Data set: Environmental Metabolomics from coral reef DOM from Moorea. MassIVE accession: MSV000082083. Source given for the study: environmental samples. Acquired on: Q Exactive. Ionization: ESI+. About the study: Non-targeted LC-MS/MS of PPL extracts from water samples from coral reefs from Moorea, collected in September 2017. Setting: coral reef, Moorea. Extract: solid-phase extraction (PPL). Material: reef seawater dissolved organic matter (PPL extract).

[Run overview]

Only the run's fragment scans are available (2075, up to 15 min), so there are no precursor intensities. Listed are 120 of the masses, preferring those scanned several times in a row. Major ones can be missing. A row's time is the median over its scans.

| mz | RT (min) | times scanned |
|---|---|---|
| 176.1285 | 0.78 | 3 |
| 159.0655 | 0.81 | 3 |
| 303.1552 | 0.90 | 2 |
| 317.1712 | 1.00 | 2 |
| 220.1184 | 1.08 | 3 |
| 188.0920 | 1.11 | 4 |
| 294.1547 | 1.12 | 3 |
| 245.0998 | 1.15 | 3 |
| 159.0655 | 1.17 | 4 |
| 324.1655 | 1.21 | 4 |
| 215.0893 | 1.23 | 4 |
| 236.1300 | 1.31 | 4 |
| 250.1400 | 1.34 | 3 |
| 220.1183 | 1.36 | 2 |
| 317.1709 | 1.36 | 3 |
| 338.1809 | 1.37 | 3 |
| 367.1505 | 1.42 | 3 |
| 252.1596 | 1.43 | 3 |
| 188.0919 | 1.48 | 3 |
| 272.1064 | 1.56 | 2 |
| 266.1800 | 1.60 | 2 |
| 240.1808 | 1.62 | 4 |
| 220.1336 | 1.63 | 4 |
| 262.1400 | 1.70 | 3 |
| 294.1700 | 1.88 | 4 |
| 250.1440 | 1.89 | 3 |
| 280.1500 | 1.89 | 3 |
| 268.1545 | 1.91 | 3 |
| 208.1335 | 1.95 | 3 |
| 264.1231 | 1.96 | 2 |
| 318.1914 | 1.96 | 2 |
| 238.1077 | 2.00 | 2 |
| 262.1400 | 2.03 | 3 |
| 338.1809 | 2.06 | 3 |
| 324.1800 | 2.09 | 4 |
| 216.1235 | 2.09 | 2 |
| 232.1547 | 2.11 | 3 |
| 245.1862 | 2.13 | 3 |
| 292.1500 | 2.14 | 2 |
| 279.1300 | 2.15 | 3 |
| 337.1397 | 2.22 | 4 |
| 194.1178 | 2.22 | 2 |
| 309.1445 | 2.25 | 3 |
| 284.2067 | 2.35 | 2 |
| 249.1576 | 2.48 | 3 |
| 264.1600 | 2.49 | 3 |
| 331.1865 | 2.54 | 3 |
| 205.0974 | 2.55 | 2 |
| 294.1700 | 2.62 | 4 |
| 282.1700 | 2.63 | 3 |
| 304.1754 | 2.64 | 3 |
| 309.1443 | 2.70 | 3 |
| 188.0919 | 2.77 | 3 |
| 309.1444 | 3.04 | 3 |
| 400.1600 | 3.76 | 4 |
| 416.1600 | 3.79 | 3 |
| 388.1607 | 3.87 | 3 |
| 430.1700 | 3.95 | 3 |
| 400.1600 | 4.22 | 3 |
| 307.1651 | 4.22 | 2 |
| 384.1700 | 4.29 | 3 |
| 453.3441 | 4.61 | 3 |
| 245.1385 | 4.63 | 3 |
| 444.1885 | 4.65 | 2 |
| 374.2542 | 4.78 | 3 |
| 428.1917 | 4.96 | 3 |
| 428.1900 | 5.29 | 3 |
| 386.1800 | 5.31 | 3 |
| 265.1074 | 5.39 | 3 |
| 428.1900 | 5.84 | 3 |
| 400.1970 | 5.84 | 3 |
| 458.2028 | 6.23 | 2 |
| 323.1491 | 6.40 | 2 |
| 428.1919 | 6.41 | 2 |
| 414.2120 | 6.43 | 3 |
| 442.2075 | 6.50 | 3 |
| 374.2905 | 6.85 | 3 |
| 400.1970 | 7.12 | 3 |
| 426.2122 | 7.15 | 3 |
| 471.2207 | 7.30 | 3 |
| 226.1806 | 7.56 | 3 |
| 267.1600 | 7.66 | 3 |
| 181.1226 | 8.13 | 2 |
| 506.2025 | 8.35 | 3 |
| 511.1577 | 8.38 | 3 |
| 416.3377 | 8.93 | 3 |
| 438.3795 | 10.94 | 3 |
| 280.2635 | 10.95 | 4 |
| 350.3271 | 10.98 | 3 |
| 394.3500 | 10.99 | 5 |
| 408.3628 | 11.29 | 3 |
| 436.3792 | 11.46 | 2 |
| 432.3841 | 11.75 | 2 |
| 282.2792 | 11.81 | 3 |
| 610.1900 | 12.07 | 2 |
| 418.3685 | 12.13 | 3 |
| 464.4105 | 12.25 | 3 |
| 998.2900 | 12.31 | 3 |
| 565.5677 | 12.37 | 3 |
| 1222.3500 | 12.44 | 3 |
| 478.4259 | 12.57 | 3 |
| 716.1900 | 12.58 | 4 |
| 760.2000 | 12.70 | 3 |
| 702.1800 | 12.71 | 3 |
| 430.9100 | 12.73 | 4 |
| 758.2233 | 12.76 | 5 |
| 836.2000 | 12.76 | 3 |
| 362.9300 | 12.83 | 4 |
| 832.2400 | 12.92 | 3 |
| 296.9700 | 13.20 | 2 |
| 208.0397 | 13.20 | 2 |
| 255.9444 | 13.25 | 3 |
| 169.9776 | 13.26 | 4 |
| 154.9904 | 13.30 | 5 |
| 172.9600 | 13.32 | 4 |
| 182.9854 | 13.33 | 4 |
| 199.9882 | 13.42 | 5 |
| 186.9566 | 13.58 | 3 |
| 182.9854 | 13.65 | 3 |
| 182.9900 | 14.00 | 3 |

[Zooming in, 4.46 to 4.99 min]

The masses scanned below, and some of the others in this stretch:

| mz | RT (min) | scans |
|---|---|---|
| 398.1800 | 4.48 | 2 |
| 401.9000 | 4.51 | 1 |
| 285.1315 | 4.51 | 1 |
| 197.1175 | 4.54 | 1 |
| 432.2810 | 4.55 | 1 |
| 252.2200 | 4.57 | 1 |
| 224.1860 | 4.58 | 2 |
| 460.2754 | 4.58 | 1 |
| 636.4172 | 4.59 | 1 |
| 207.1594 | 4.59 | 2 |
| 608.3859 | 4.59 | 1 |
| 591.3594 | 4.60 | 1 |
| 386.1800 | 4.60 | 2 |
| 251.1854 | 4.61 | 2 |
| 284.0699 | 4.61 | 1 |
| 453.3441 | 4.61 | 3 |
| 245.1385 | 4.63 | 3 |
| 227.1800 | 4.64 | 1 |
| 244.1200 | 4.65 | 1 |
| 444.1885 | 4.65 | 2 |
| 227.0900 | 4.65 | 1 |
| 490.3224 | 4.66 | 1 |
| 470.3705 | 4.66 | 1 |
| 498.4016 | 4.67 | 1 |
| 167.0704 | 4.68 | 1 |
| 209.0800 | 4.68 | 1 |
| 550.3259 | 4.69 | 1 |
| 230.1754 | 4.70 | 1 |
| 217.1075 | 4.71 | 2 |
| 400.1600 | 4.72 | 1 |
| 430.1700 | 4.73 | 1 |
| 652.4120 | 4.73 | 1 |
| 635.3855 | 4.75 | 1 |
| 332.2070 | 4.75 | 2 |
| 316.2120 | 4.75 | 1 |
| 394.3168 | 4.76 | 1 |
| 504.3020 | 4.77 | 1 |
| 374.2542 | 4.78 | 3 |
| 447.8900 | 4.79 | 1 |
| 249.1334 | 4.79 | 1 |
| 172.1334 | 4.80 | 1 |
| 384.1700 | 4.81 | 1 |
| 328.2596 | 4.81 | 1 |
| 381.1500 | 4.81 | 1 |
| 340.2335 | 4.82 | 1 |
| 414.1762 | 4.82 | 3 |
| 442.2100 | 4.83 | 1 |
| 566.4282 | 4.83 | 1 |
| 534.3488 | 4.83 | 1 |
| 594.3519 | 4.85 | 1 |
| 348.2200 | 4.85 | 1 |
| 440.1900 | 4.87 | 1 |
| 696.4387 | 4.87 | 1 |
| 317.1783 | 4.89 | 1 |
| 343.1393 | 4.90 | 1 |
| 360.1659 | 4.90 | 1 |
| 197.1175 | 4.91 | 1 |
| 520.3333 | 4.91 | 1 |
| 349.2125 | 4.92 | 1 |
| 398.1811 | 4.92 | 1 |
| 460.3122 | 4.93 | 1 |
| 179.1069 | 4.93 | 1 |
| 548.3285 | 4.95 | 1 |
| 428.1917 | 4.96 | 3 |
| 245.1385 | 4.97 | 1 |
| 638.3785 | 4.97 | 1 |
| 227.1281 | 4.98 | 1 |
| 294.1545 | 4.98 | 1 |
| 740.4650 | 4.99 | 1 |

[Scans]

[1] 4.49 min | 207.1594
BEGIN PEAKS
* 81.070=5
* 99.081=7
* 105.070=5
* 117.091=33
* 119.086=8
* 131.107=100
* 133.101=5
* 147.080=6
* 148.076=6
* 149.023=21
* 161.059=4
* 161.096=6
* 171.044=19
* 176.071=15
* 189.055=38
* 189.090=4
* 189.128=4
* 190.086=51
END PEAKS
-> Likely formula C10H22O4 ([M+H]+, ion C10H23O4+).

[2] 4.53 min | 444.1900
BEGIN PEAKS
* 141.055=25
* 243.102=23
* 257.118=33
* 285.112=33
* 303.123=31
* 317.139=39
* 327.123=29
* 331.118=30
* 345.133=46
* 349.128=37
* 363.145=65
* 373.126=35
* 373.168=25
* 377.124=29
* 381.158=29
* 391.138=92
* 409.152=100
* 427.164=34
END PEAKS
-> Neutral losses: NH3 to 427.164, H2O + NH3 to 409.152. Small ions: 141.055 C7H9O3+.

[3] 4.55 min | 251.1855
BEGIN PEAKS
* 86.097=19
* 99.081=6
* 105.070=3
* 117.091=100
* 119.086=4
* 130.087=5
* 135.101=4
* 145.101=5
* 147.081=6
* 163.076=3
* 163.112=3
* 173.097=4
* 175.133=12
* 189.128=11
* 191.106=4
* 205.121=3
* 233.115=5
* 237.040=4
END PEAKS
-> Small ions: 117.091 C6H13O2+, 86.097 C5H12N+.

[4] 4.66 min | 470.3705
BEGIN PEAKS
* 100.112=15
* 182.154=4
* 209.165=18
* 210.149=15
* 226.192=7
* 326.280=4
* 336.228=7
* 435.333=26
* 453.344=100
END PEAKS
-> [M+NH4]+ of C24H44N4O4; best candidate, uncertain: O=C1CCCCC(=O)NCCCCCCNC(=O)CCCCC(=O)NCCCCCCN1. Confidence 0.68.
Structure candidates for C24H44N4O4 [M+NH4]+, most likely first: O=C1CCCCC(=O)NCCCCCCNC(=O)CCCCC(=O)NCCCCCCN1: 68% | something else: 32%
Peak assignments: 100.112 C6H14N+ | 209.165 C12H21N2O+ | 210.149 C12H20NO2+ | 226.192 C12H24N3O+ | 435.333 C24H43N4O3+ (loss of H2O + NH3) | 453.344 C24H45N4O4+ (loss of NH3)

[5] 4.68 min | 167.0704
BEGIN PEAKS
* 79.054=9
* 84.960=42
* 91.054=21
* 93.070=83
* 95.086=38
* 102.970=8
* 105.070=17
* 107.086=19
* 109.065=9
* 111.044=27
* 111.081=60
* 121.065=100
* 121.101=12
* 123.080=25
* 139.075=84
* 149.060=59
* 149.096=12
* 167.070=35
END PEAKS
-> Composition C9H11O3+; not identified further. Confidence 1.00.
Peak assignments: 79.054 C6H7+ (loss of C3H4O3) | 91.054 C7H7+ (loss of C2H4O3) | 93.070 C7H9+ (loss of C2H2O3) | 95.086 C7H11+ (loss of C2O3) | 105.070 C8H9+ (loss of CH2O3) | 109.065 C7H9O+ (loss of C2H2O2) | 111.044 C6H7O2+ (loss of C3H4O) | 111.081 C7H11O+ (loss of C2O2) | 121.065 C8H9O+ (loss of CH2O2) | 123.080 C8H11O+ (loss of CO2) | 139.075 C8H11O2+ (loss of CO) | 149.060 C9H9O2+ (loss of H2O) | 167.070 C9H11O3+ precursor

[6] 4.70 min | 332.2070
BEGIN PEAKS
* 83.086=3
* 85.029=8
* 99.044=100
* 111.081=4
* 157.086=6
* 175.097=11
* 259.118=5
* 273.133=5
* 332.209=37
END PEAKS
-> Composition C16H30NO6+; not identified further. Confidence 1.00.
Peak assignments: 85.029 C4H5O2+ | 99.044 C5H7O2+ | 157.086 C8H13O3+ | 175.097 C8H15O4+ | 259.118 C12H19O6+ (loss of C4H11N) | 273.133 C13H21O6+ (loss of C3H9N) | 332.209 C16H30NO6+ precursor

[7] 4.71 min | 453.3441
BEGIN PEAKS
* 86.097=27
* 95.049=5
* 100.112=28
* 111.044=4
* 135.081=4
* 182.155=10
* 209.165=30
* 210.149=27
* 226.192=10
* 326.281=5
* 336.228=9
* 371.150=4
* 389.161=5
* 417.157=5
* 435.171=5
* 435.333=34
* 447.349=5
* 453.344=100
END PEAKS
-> Elutes with scan 4, and together they fit one molecule, C24H44N4O4, as [M+NH4]+ there and [M+H]+ here. The ion is then C24H45N4O4+.
Peak assignments: 86.097 C5H12N+ | 95.049 C6H7O+ | 100.112 C6H14N+ | 111.044 C6H7O2+ | 135.081 C9H11O+ | 182.155 C11H20NO+ | 209.165 C12H21N2O+ | 210.149 C12H20NO2+ | 226.192 C12H24N3O+ | 326.281 C18H36N3O2+ | 336.228 C18H30N3O3+ | 435.333 C24H43N4O3+ (loss of H2O) | 453.344 C24H45N4O4+ precursor

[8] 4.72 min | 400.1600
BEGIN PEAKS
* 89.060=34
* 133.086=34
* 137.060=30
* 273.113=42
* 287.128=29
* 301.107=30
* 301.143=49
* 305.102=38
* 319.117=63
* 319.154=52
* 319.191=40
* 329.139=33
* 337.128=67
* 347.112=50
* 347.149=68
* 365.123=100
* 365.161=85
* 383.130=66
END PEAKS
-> Likely formula C18H22O9 ([M+NH4]+, ion C18H26NO9+). Confidence 0.96.
Peak assignments: 89.060 C4H9O2+ | 133.086 C6H13O3+ | 137.060 C8H9O2+ | 273.113 C16H17O4+ | 287.128 C17H19O4+ | 301.107 C17H17O5+ | 305.102 C16H17O6+ | 319.117 C17H19O6+ | 337.128 C17H21O7+ (loss of CH5NO2) | 347.112 C18H19O7+ (loss of 2 H2O + NH3) | 365.123 C18H21O8+ (loss of H2O + NH3)

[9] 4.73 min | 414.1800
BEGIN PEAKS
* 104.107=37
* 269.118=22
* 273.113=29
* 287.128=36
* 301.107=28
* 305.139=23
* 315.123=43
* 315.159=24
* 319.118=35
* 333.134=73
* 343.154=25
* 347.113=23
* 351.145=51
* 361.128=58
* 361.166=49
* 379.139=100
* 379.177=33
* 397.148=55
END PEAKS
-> Likely metal adduct ion. Confidence 0.74.

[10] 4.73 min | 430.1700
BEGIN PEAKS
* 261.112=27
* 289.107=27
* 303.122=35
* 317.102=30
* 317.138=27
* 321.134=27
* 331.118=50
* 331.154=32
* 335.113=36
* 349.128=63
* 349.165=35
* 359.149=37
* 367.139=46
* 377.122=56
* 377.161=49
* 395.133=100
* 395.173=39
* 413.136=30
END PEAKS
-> Likely formula C19H24O10 ([M+NH4]+, ion C19H28NO10+). Confidence 0.95.
Peak assignments: 261.112 C15H17O4+ | 289.107 C16H17O5+ | 303.122 C17H19O5+ | 317.102 C17H17O6+ | 317.138 C18H21O5+ | 321.134 C17H21O6+ | 331.118 C18H19O6+ | 335.113 C17H19O7+ | 349.128 C18H21O7+ | 367.139 C18H23O8+ (loss of CH5NO2) | 395.133 C19H23O9+ (loss of H2O + NH3)

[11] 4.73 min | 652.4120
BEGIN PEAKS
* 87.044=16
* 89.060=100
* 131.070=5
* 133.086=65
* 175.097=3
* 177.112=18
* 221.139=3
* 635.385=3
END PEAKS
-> C28H58O15, [M+NH4]+: HO-PEG14-OH or an isomer (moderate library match). O(CCOCCOCCOCCOCCOCCO)CCOCCOCCOCCOCCOCCOCCOCCO.
Peak assignments: 87.044 C4H7O2+ | 89.060 C4H9O2+ | 131.070 C6H11O3+ | 133.086 C6H13O3+ | 175.097 C8H15O4+ | 177.112 C8H17O4+ | 221.139 C10H21O5+ | 635.385 C28H59O15+ (loss of NH3)

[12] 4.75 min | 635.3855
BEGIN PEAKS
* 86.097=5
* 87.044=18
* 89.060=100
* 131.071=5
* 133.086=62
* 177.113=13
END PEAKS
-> Appears at about the same time as scan 11, and the two masses fit one molecule, C28H58O15, as [M+NH4]+ there and [M+H]+ here. [M+H]+ of C28H58O15, probably HO-PEG14-OH, OCCOCCOCCOCCOCCOCCOCCOCCOCCOCCOCCOCCOCCOCCO. Confidence 0.83. Class: Organooxygen compounds.
Structure candidates for C28H58O15 [M+H]+, most likely first: HO-PEG14-OH, OCCOCCOCCOCCOCCOCCOCCOCCOCCOCCOCCOCCOCCOCCO: 83% | something else: 17%
Peak assignments: 87.044 C4H7O2+ | 89.060 C4H9O2+ | 131.071 C6H11O3+ | 133.086 C6H13O3+ | 177.113 C8H17O4+

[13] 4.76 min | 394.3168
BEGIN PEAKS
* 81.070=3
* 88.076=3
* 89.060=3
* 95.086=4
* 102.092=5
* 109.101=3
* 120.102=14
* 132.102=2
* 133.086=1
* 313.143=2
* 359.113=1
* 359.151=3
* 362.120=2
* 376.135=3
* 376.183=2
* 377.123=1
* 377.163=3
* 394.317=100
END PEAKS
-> Ion formula probably C20H44NO6+. Confidence 0.53.
Peak assignments: 81.070 C6H9+ | 88.076 C4H10NO+ | 89.060 C4H9O2+ | 95.086 C7H11+ | 102.092 C5H12NO+ | 109.101 C8H13+ | 120.102 C5H14NO2+ | 132.102 C6H14NO2+ | 133.086 C6H13O3+ | 394.317 C20H44NO6+ precursor

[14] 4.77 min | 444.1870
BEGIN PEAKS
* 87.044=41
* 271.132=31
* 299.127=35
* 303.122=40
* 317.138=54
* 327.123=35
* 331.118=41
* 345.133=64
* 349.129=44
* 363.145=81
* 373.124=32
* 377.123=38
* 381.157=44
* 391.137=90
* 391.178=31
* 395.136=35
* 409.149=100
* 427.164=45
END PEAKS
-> Likely formula C20H26O10 ([M+NH4]+, ion C20H30NO10+). Confidence 0.97.
Peak assignments: 87.044 C4H7O2+ | 271.132 C17H19O3+ | 299.127 C18H19O4+ | 303.122 C17H19O5+ | 317.138 C18H21O5+ | 327.123 C19H19O5+ | 331.118 C18H19O6+ | 345.133 C19H21O6+ | 349.129 C18H21O7+ | 363.145 C19H23O7+ | 377.123 C19H21O8+ | 409.149 C20H25O9+ (loss of H2O + NH3)

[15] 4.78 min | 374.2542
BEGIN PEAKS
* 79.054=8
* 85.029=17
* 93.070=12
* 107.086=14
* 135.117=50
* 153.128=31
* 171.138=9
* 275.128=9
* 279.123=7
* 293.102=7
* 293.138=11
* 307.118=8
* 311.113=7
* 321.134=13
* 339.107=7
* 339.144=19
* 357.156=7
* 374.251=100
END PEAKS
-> Small ions: 171.138 C10H19O2+, 153.128 C10H17O+, 135.117 C10H15+, 107.086 C8H11+, 93.070 C7H9+, 85.029 C4H5O2+, 79.054 C6H7+.

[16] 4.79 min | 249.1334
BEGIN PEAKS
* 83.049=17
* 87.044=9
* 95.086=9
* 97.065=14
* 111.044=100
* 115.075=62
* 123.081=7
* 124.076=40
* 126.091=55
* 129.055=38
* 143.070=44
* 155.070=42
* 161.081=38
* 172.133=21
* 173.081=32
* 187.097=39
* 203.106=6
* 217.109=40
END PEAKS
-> Likely formula C11H20O6 ([M+H]+, ion C11H21O6+). Confidence 0.95.
Structure candidates for C11H20O6 [M+H]+, most likely first: 6-O-[2-(2-hydroxyethoxy)ethyl] 1-O-methyl hexanedioate, COC(=O)CCCCC(=O)OCCOCCO (in silico): 13% | O=C(O)CCCCCC(=O)OCCOCCO (in silico): 4% | something else: 83%
Peak assignments: 83.049 C5H7O+ | 87.044 C4H7O2+ | 95.086 C7H11+ | 97.065 C6H9O+ | 111.044 C6H7O2+ | 115.075 C6H11O2+ | 123.081 C8H11O+ | 129.055 C6H9O3+ | 143.070 C7H11O3+ | 155.070 C8H11O3+ | 161.081 C7H13O4+ (loss of C4H8O2) | 173.081 C8H13O4+ (loss of C3H8O2) | 187.097 C9H15O4+ (loss of C2H6O2)

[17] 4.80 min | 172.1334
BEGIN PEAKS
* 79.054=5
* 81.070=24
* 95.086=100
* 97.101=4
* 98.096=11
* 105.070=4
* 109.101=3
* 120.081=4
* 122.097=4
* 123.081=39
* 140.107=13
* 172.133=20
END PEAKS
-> Composition C9H18NO2+; not identified further. Confidence 0.97.
Peak assignments: 79.054 C6H7+ | 81.070 C6H9+ (loss of C3H9NO2) | 95.086 C7H11+ (loss of C2H7NO2) | 98.096 C6H12N+ (loss of C3H6O2) | 120.081 C8H10N+ | 123.081 C8H11O+ | 140.107 C8H14NO+ (loss of CH4O) | 172.133 C9H18NO2+ precursor

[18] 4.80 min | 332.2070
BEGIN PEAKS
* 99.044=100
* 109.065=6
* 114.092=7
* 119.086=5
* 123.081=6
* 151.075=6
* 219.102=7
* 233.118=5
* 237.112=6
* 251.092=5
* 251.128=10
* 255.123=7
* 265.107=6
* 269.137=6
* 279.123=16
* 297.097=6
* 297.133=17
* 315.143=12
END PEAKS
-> Composition C16H30NO6+; not identified further. This scan alone may not settle the call. Confidence 0.97.
Peak assignments: 99.044 C5H7O2+ | 109.065 C7H9O+ | 119.086 C9H11+ | 123.081 C8H11O+ | 151.075 C9H11O2+ | 219.102 C13H15O3+ | 233.118 C14H17O3+ | 237.112 C13H17O4+ | 251.128 C14H19O4+ | 255.123 C13H19O5+

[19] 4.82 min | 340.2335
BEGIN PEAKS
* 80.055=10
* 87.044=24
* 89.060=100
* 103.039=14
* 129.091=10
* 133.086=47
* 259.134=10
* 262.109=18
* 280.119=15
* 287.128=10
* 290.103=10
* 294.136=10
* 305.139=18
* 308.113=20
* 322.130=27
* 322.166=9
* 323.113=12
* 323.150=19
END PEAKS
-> Ion formula probably C15H34NO7+. This spectrum alone may not be enough to confirm it. Confidence 0.71.
Peak assignments: 87.044 C4H7O2+ | 89.060 C4H9O2+ | 103.039 C4H7O3+ | 129.091 C7H13O2+ | 133.086 C6H13O3+

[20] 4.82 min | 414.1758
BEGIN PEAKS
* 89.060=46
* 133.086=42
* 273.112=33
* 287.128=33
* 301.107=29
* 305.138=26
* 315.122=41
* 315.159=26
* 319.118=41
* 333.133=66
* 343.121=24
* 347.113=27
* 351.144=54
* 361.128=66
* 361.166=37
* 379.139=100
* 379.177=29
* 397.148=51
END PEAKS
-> Likely formula C19H24O9 ([M+NH4]+, ion C19H28NO9+). Confidence 0.96.
Peak assignments: 89.060 C4H9O2+ | 133.086 C6H13O3+ | 273.112 C16H17O4+ | 287.128 C17H19O4+ | 301.107 C17H17O5+ | 305.138 C17H21O5+ | 315.122 C18H19O5+ | 319.118 C17H19O6+ | 333.133 C18H21O6+ | 347.113 C18H19O7+ | 351.144 C18H23O7+ (loss of CH5NO2) | 361.128 C19H21O7+ (loss of 2 H2O + NH3) | 379.139 C19H23O8+ (loss of H2O + NH3)

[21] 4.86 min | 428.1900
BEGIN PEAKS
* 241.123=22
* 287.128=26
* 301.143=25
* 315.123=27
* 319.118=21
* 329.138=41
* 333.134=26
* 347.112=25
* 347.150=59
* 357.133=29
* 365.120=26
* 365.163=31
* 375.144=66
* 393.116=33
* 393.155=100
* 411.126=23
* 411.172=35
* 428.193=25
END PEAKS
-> Likely formula C20H26O9 ([M+NH4]+, ion C20H30NO9+). Confidence 0.96.
Peak assignments: 287.128 C17H19O4+ | 301.143 C18H21O4+ | 315.123 C18H19O5+ | 319.118 C17H19O6+ | 329.138 C19H21O5+ | 333.134 C18H21O6+ | 347.112 C18H19O7+ | 347.150 C19H23O6+ | 357.133 C20H21O6+ | 375.144 C20H23O7+ (loss of 2 H2O + NH3) | 393.155 C20H25O8+ (loss of H2O + NH3) | 428.193 C20H30NO9+ precursor

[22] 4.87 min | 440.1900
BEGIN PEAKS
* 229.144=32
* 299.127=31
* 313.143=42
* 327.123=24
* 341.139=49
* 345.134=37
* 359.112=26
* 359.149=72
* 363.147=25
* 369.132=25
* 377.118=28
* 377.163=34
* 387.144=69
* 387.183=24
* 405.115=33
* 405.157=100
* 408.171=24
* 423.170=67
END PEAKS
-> Likely formula C21H26O9 ([M+NH4]+, ion C21H30NO9+). Confidence 0.91.
Peak assignments: 229.144 C12H21O4+ | 299.127 C18H19O4+ | 313.143 C19H21O4+ | 327.123 C19H19O5+ | 341.139 C20H21O5+ | 345.134 C19H21O6+ | 359.112 C19H19O7+ | 359.149 C20H23O6+ | 387.144 C21H23O7+ (loss of 2 H2O + NH3)

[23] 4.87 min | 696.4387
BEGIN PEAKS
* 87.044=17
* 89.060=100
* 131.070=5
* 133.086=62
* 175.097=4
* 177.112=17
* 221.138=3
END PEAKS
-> [M+NH4]+ of C30H62O16, probably HO-PEG15-OH, OCCOCCOCCOCCOCCOCCOCCOCCOCCOCCOCCOCCOCCOCCOCCO. Confidence 0.89. Class: Organooxygen compounds.
Structure candidates for C30H62O16 [M+NH4]+, most likely first: HO-PEG15-OH, OCCOCCOCCOCCOCCOCCOCCOCCOCCOCCOCCOCCOCCOCCOCCO: 89% | something else: 11%
Peak assignments: 87.044 C4H7O2+ | 89.060 C4H9O2+ | 131.070 C6H11O3+ | 133.086 C6H13O3+ | 177.112 C8H17O4+

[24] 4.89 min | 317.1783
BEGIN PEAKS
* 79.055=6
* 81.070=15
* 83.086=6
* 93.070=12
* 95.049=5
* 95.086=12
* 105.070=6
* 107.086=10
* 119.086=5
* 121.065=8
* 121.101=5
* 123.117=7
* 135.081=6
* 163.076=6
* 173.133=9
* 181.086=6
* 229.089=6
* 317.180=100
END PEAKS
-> Ranked ion formulas (unconfirmed): C16H29O4S+ 0.42. Small ions: 173.133 C13H17+, 123.117 C9H15+, 121.101 C9H13+, 119.086 C9H11+, 107.086 C8H11+, 105.070 C8H9+, 95.086 C7H11+, 95.049 C6H7O+, 93.070 C7H9+, 83.086 C6H11+, 81.070 C6H9+, 79.055 C6H7+.

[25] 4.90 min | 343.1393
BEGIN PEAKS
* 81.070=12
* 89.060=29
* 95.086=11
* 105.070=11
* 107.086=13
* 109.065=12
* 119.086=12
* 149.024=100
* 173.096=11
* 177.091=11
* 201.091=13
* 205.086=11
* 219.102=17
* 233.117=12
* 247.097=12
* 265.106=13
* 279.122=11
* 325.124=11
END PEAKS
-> Likely formula C16H22O8 ([M+H]+, ion C16H23O8+). Confidence 0.95.
Peak assignments: 81.070 C6H9+ | 89.060 C4H9O2+ | 95.086 C7H11+ | 105.070 C8H9+ | 107.086 C8H11+ | 109.065 C7H9O+ | 119.086 C9H11+ | 149.024 C8H5O3+ | 173.096 C12H13O+ | 177.091 C11H13O2+ | 201.091 C13H13O2+ | 205.086 C12H13O3+ | 219.102 C13H15O3+ | 233.117 C14H17O3+ | 247.097 C14H15O4+ | 265.106 C14H17O5+ (loss of C2H6O3)

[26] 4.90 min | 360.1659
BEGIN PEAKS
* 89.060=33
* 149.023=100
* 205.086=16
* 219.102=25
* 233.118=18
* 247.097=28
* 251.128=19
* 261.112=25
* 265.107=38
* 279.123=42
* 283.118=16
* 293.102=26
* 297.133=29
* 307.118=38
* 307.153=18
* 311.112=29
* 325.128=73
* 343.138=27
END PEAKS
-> Comes out with scan 25, and the two masses fit one molecule, C16H22O8, as [M+H]+ there and [M+NH4]+ here. The ion is then C16H26NO8+.
Structure candidates for C16H22O8 [M+NH4]+, most likely first: bis[2-(2-hydroxyethoxy)ethyl] benzene-1,2-dicarboxylate, O=C(OCCOCCO)c1ccccc1C(=O)OCCOCCO: 16% | something else: 84%
Peak assignments: 89.060 C4H9O2+ | 149.023 C8H5O3+ | 219.102 C13H15O3+ | 233.118 C14H17O3+ | 247.097 C14H15O4+ | 251.128 C14H19O4+ | 261.112 C15H17O4+ | 265.107 C14H17O5+ | 279.123 C15H19O5+ | 283.118 C14H19O6+ (loss of C2H7NO2) | 293.102 C15H17O6+ | 297.133 C15H21O6+ (loss of CH5NO2) | 307.118 C16H19O6+ (loss of 2 H2O + NH3) | 311.112 C15H19O7+ | 325.128 C16H21O7+ (loss of H2O + NH3)

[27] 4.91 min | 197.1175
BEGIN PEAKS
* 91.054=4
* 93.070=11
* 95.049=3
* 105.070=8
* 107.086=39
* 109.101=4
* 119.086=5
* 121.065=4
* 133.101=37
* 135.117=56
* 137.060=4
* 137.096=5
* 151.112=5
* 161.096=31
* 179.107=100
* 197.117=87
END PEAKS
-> [M+H]+, C11H16O3, CC1(C)CC(O)CC2(C)OC(=O)C=C12, Loliolide [level 2].
Peak assignments: 91.054 C7H7+ | 93.070 C7H9+ | 95.049 C6H7O+ | 105.070 C8H9+ (loss of C3H8O3) | 107.086 C8H11+ (loss of C3H6O3) | 109.101 C8H13+ (loss of C3H4O3) | 119.086 C9H11+ (loss of C2H6O3) | 121.065 C8H9O+ (loss of C3H8O2) | 133.101 C10H13+ (loss of CH2O2 + H2O) | 135.117 C10H15+ (loss of CH2O3) | 137.060 C8H9O2+ (loss of C3H8O) | 137.096 C9H13O+ (loss of C2H4O2) | 151.112 C10H15O+ (loss of CH2O2) | 161.096 C11H13O+ (loss of 2 H2O) | 179.107 C11H15O2+ (loss of H2O) | 197.117 C11H17O3+ precursor

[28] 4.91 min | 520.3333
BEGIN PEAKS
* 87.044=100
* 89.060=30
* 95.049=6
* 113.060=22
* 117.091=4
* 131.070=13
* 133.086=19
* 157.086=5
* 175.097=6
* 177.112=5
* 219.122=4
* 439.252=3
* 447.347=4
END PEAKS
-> [M+NH4]+ of C22H46O12, probably undecaethylene glycol, OCCOCCOCCOCCOCCOCCOCCOCCOCCOCCOCCO. Confidence 0.71.
Structure candidates for C22H46O12 [M+NH4]+, most likely first: undecaethylene glycol, OCCOCCOCCOCCOCCOCCOCCOCCOCCOCCOCCO: 71% | something else: 29%
Peak assignments: 87.044 C4H7O2+ | 89.060 C4H9O2+ | 95.049 C6H7O+ | 113.060 C6H9O2+ | 117.091 C6H13O2+ | 131.070 C6H11O3+ | 133.086 C6H13O3+ | 157.086 C8H13O3+ | 175.097 C8H15O4+ | 177.112 C8H17O4+

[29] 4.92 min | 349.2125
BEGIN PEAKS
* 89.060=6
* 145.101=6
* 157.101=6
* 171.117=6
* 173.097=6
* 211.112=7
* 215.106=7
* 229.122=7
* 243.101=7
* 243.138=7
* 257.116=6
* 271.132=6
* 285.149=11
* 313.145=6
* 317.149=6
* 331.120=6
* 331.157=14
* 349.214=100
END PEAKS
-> Reads as calcium adduct ion (CaC13H33N4O4+). Confidence 0.56.

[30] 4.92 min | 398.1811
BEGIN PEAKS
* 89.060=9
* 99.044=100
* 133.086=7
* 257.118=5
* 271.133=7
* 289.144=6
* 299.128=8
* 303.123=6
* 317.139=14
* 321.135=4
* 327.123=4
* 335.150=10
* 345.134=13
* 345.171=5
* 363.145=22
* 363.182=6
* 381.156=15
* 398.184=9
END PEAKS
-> Likely formula C19H24O8 ([M+NH4]+, ion C19H28NO8+). Confidence 0.97.
Peak assignments: 89.060 C4H9O2+ | 99.044 C5H7O2+ | 133.086 C6H13O3+ | 257.118 C16H17O3+ | 271.133 C17H19O3+ | 289.144 C17H21O4+ | 299.128 C18H19O4+ | 303.123 C17H19O5+ | 317.139 C18H21O5+ | 327.123 C19H19O5+ | 335.150 C18H23O6+ (loss of CH5NO2) | 345.134 C19H21O6+ (loss of 2 H2O + NH3) | 363.145 C19H23O7+ (loss of H2O + NH3) | 398.184 C19H28NO8+ precursor

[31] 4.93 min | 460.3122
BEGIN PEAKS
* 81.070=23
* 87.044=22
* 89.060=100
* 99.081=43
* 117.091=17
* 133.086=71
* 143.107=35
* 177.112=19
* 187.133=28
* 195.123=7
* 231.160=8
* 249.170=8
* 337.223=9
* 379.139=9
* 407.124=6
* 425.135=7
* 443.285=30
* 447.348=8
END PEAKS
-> Likely formula C20H42O10 ([M+NH4]+, ion C20H46NO10+). Confidence 0.96.
Peak assignments: 81.070 C6H9+ | 87.044 C4H7O2+ | 89.060 C4H9O2+ | 99.081 C6H11O+ | 117.091 C6H13O2+ | 133.086 C6H13O3+ | 143.107 C8H15O2+ | 177.112 C8H17O4+ | 187.133 C10H19O3+ | 195.123 C8H19O5+ | 231.160 C12H23O4+ | 249.170 C12H25O5+ | 443.285 C20H43O10+ (loss of NH3)

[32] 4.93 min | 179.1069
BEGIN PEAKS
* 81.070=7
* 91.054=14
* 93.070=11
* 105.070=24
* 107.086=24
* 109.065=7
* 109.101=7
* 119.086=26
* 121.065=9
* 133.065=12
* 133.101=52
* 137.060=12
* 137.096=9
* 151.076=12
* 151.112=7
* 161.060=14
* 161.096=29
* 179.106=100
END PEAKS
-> Appears at about the same time as scan 27, and together they fit one molecule, C11H16O3, as [M+H]+ there and [M+H-H2O]+ here. That would make the ion C11H15O2+.
Peak assignments: 81.070 C6H9+ (loss of C5H6O2) | 91.054 C7H7+ (loss of C4H8O2) | 93.070 C7H9+ (loss of C4H6O2) | 105.070 C8H9+ (loss of C3H6O2) | 107.086 C8H11+ (loss of C3H4O2) | 109.065 C7H9O+ (loss of C4H6O) | 109.101 C8H13+ (loss of C3H2O2) | 119.086 C9H11+ (loss of C2H4O2) | 121.065 C8H9O+ (loss of C3H6O) | 133.065 C9H9O+ (loss of C2H6O) | 133.101 C10H13+ (loss of CH2O2) | 137.060 C8H9O2+ (loss of C3H6) | 137.096 C9H13O+ (loss of C2H2O) | 151.076 C9H11O2+ (loss of C2H4) | 151.112 C10H15O+ (loss of CO) | 161.096 C11H13O+ (loss of H2O) | 179.106 C11H15O2+ precursor

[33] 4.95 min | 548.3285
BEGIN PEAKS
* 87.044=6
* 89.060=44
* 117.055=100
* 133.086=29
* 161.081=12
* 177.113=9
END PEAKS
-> [M+NH4]+ of C23H46O13, probably COC(=O)COCCOCCOCCOCCOCCOCCOCCOCCOCCOCCO. Confidence 0.73.
Structure candidates for C23H46O13 [M+NH4]+, most likely first: COC(=O)COCCOCCOCCOCCOCCOCCOCCOCCOCCOCCO: 73% | O=C(O)CCOCCOCCOCCOCCOCCOCCOCCOCCOCCOCCO: 4% | something else: 23%
Peak assignments: 87.044 C4H7O2+ | 89.060 C4H9O2+ | 117.055 C5H9O3+ | 133.086 C6H13O3+ | 161.081 C7H13O4+ | 177.113 C8H17O4+

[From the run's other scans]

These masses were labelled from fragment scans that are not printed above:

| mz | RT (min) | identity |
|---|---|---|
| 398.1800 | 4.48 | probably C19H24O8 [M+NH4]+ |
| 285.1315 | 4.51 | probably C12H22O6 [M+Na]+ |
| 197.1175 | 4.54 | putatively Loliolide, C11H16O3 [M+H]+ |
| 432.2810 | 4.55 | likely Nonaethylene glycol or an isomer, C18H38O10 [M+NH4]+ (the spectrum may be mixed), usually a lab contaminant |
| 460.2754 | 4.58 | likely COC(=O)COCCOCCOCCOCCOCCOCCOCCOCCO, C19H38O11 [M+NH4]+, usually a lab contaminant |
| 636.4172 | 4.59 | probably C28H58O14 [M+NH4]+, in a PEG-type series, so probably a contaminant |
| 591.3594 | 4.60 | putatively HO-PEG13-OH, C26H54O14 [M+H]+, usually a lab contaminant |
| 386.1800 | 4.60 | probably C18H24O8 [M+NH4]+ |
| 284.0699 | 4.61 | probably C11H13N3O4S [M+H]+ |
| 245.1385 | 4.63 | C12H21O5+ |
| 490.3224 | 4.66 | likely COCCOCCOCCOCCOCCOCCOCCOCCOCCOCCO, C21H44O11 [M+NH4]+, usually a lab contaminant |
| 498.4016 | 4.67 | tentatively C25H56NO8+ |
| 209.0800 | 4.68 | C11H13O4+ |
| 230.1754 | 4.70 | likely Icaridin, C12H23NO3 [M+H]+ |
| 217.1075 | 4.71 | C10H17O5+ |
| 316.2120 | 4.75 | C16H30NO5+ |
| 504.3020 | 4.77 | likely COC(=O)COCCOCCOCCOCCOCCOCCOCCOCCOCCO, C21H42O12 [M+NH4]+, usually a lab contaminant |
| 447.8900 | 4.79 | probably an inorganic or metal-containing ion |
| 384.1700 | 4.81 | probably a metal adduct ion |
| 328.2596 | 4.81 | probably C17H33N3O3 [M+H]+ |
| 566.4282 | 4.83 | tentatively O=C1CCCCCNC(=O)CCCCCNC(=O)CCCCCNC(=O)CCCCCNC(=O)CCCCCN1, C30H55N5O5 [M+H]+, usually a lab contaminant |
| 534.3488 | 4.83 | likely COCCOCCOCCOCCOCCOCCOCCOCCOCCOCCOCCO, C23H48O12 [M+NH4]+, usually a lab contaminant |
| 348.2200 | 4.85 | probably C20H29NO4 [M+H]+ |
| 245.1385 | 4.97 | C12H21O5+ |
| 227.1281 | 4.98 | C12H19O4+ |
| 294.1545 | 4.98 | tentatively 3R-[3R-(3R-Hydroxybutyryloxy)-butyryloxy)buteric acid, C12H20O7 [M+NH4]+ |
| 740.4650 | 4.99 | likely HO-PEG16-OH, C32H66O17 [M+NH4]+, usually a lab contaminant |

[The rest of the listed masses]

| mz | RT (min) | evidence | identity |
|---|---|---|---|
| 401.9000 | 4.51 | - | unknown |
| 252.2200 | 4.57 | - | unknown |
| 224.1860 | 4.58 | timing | probably [M+NH4]+ of the molecule that gives 207.1594 (C10H22O4) |
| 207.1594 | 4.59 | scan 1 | probably C10H22O4 [M+H]+ |
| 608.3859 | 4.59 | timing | probably [M+NH4]+ of the molecule that gives 591.3594 (putatively HO-PEG13-OH), usually a lab contaminant |
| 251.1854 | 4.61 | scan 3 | unknown |
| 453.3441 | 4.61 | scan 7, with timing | probably [M+H]+ of the molecule that gives 470.3705 (tentatively O=C1CCCCC(=O)NCCCCCCNC(=O)CCCCC(=O)NCCCCCCN1), usually a lab contaminant |
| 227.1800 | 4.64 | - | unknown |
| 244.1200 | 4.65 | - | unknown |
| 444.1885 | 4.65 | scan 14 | probably C20H26O10 [M+NH4]+ |
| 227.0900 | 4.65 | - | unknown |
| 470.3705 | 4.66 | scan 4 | tentatively O=C1CCCCC(=O)NCCCCCCNC(=O)CCCCC(=O)NCCCCCCN1, C24H44N4O4 [M+NH4]+, usually a lab contaminant |
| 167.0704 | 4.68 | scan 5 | C9H11O3+ |
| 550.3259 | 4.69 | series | likely an ethoxylated polymer, in a series 44.026 Da apart in neutral mass |
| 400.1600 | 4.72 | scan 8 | probably C18H22O9 [M+NH4]+ |
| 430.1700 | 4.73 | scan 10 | probably C19H24O10 [M+NH4]+ |
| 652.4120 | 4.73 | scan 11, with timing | probably [M+NH4]+ of the molecule that gives 635.3855 (likely HO-PEG14-OH), usually a lab contaminant |
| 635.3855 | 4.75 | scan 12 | likely HO-PEG14-OH, C28H58O15 [M+H]+, usually a lab contaminant |
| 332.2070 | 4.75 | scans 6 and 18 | C16H30NO6+ |
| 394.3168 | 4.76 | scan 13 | tentatively C20H44NO6+ |
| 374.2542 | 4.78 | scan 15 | unknown |
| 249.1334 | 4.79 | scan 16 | probably C11H20O6 [M+H]+ |
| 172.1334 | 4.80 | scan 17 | C9H18NO2+ |
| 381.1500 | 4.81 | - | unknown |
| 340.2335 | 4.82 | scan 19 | tentatively C15H34NO7+, in a PEG-type series, so probably a contaminant |
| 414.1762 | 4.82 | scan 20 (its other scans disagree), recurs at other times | probably C19H24O9 [M+NH4]+ (perhaps background, or a peak's tail) |
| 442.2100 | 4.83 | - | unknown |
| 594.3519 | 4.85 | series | likely an ethoxylated polymer, in a series 44.026 Da apart in neutral mass |
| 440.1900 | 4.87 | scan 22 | probably C21H26O9 [M+NH4]+ |
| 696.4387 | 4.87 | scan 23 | likely HO-PEG15-OH, C30H62O16 [M+NH4]+, usually a lab contaminant |
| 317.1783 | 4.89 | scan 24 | unknown |
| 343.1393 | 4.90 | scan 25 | probably C16H22O8 [M+H]+ |
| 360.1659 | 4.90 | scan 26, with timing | probably [M+NH4]+ of the molecule that gives 343.1393 (C16H22O8) |
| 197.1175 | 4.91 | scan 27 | putatively Loliolide, C11H16O3 [M+H]+ |
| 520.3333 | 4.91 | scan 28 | likely undecaethylene glycol, C22H46O12 [M+NH4]+, usually a lab contaminant |
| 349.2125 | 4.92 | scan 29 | probably a calcium adduct ion |
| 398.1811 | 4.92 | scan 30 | probably C19H24O8 [M+NH4]+ |
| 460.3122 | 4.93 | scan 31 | probably C20H42O10 [M+NH4]+, in a PEG-type series, so probably a contaminant |
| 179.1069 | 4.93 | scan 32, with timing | probably [M+H-H2O]+ of the molecule that gives 197.1175 (putatively Loliolide) |
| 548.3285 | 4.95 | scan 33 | likely COC(=O)COCCOCCOCCOCCOCCOCCOCCOCCOCCOCCO, C23H46O13 [M+NH4]+, usually a lab contaminant |
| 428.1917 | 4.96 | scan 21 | probably C20H26O9 [M+NH4]+ |
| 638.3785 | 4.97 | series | likely an ethoxylated polymer, in a series 44.026 Da apart in neutral mass |

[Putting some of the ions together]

- At 4.59 min, 2 masses probably come from one molecule, C10H22O4: 207.1594 [M+H]+ and 224.1860 [M+NH4]+.
- At 4.60 min, 2 masses probably come from one molecule, putatively HO-PEG13-OH (C26H54O14), usually a lab contaminant: 591.3594 [M+H]+ and 608.3859 [M+NH4]+.
- At 4.66 min, 2 masses probably come from one molecule, tentatively O=C1CCCCC(=O)NCCCCCCNC(=O)CCCCC(=O)NCCCCCCN1 (C24H44N4O4), usually a lab contaminant: 470.3705 [M+NH4]+ and 453.3441 [M+H]+.
- At 4.75 min, 2 masses probably come from one molecule, likely HO-PEG14-OH (C28H58O15), usually a lab contaminant: 635.3855 [M+H]+ and 652.4120 [M+NH4]+.
- At 4.90 min, 2 masses probably come from one molecule, C16H22O8: 343.1393 [M+H]+ and 360.1659 [M+NH4]+.
- At 4.91 min, 2 masses probably come from one molecule, putatively Loliolide (C11H16O3): 197.1175 [M+H]+ and 179.1069 [M+H-H2O]+.